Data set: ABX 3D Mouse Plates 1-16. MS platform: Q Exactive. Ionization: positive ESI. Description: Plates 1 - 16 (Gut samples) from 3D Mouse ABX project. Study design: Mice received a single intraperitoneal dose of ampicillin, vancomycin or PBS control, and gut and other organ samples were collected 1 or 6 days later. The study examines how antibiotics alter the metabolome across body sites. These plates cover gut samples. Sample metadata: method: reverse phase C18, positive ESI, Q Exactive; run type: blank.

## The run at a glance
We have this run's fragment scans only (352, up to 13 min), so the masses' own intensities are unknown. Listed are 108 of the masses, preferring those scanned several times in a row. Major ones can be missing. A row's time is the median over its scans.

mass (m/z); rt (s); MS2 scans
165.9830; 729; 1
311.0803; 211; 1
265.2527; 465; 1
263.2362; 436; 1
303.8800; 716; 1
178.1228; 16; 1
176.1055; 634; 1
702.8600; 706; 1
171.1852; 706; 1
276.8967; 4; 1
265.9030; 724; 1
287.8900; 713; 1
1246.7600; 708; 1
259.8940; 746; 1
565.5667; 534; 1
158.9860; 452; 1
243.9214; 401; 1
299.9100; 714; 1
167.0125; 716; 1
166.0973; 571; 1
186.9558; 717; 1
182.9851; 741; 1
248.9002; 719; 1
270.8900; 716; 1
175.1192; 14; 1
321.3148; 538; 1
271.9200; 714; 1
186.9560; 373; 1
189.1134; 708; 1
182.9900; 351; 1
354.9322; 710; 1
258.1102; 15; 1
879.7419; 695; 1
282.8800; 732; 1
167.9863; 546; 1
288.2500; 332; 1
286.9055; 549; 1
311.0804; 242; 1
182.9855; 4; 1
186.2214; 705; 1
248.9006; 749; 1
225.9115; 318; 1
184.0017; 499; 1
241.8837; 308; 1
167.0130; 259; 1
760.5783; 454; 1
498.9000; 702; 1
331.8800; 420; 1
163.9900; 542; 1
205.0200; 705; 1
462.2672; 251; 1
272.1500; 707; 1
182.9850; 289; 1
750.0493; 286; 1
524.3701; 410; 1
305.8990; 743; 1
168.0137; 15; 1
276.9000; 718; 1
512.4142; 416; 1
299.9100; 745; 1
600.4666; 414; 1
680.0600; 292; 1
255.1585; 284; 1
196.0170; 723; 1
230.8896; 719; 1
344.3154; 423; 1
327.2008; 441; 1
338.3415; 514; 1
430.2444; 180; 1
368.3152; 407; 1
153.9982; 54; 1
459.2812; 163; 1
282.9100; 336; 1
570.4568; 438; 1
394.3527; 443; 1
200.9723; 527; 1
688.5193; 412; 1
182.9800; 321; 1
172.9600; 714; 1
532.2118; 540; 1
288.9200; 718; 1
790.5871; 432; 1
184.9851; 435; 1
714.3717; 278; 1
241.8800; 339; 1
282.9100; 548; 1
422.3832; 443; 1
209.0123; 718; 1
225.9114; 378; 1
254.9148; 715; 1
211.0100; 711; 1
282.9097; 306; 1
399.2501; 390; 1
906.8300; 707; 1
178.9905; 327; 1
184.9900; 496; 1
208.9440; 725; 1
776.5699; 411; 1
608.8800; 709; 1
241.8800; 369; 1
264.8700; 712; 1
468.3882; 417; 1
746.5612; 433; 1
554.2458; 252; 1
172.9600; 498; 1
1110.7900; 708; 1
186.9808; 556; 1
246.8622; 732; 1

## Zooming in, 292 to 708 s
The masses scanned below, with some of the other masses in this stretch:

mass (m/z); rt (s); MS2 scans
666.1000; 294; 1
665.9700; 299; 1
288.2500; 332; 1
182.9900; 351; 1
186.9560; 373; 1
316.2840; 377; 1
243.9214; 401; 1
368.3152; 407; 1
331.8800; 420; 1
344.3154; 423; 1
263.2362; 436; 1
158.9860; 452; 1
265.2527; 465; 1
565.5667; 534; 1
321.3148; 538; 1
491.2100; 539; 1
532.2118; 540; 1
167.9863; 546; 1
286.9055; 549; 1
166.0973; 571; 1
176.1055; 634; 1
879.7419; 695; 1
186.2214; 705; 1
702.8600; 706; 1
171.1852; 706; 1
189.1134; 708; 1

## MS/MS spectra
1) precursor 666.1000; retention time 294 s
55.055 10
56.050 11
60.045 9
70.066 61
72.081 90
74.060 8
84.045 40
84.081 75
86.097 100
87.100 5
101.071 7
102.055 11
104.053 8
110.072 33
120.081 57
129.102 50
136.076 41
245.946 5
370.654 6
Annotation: No formula scored well. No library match.

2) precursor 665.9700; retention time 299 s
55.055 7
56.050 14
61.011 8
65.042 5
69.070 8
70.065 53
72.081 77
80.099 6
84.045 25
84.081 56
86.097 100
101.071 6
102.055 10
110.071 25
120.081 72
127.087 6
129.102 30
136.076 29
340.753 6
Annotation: No formula scored well. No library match.

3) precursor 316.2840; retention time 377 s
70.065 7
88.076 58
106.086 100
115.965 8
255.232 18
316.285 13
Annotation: [M+H]+ of C18H37NO3; probably N,N-bis(2-hydroxyethyl)tetradecanamide, CCCCCCCCCCCCCC(=O)N(CCO)CCO or a near isomer. Estimated probability 0.73.
Fragment ions:
- 316.285 precursor
- 255.232 C16H31O2+
- 106.086 C4H12NO2+
- 88.076 C4H10NO+
- 70.065 C4H8N+

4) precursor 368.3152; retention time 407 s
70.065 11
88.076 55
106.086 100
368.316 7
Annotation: Tentatively the lipid FA 18:2 amide of diethanolamine (C22H41NO3, [M+H]+). Estimated probability 0.70.
Fragment ions:
- 368.316 precursor
- 106.086 C4H12NO2+
- 88.076 C4H10NO+
- 70.065 C4H8N+

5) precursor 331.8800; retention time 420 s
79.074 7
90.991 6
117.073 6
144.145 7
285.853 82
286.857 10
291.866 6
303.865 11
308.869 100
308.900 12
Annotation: Reads as inorganic or metal-containing ion. Estimated probability 0.80.

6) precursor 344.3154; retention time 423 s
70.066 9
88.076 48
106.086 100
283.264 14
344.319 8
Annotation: [M+H]+ of C20H41NO3; probably N,N-bis(2-hydroxyethyl)hexadecanamide, CCCCCCCCCCCCCCCC(=O)N(CCO)CCO or a near isomer. Estimated probability 0.77.
Fragment ions:
- 344.319 precursor
- 283.264 C18H35O2+
- 106.086 C4H12NO2+
- 88.076 C4H10NO+
- 70.066 C4H8N+

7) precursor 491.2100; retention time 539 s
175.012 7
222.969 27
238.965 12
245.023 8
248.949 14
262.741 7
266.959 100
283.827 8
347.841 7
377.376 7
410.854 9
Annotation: Tentative formulas, best first: C20H36NaO12+, score 0.61. Top candidate: [M+Na]+ of C20H36O12. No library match.

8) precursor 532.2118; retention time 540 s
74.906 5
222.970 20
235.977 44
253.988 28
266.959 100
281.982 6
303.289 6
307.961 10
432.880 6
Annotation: Tentative formulas, best first: C26H34N3O7S+, score 0.22. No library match.

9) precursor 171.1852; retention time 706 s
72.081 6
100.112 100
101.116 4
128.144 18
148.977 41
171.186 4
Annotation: Likely formula C10H22N2 ([M+H]+, ion C10H23N2+). Estimated probability 0.85.
Fragment ions:
- 171.186 precursor
- 128.144 C8H18N+
- 100.112 C6H14N+
- 72.081 C4H10N+

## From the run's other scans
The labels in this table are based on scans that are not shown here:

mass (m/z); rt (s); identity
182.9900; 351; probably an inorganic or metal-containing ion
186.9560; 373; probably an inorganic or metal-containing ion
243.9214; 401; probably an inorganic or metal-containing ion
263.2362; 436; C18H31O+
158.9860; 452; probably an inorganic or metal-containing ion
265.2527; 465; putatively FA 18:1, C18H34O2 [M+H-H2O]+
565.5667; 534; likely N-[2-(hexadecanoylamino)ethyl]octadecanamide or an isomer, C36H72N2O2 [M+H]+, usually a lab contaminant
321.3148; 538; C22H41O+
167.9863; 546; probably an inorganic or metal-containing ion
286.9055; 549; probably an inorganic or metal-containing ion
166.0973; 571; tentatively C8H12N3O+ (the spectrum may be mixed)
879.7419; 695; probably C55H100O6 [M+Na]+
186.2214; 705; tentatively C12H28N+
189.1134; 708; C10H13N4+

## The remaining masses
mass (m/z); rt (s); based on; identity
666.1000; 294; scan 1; no label
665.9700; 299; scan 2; no label
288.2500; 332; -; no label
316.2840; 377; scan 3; likely N,N-bis(2-hydroxyethyl)tetradecanamide or an isomer, C18H37NO3 [M+H]+, usually a lab contaminant
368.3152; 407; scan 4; tentatively FA 18:2 amide of diethanolamine, C22H41NO3 [M+H]+, usually a lab contaminant
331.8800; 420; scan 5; probably an inorganic or metal-containing ion
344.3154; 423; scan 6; likely N,N-bis(2-hydroxyethyl)hexadecanamide or an isomer, C20H41NO3 [M+H]+, usually a lab contaminant
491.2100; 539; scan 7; no label
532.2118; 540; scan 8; no label
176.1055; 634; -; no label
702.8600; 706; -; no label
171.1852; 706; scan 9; probably C10H22N2 [M+H]+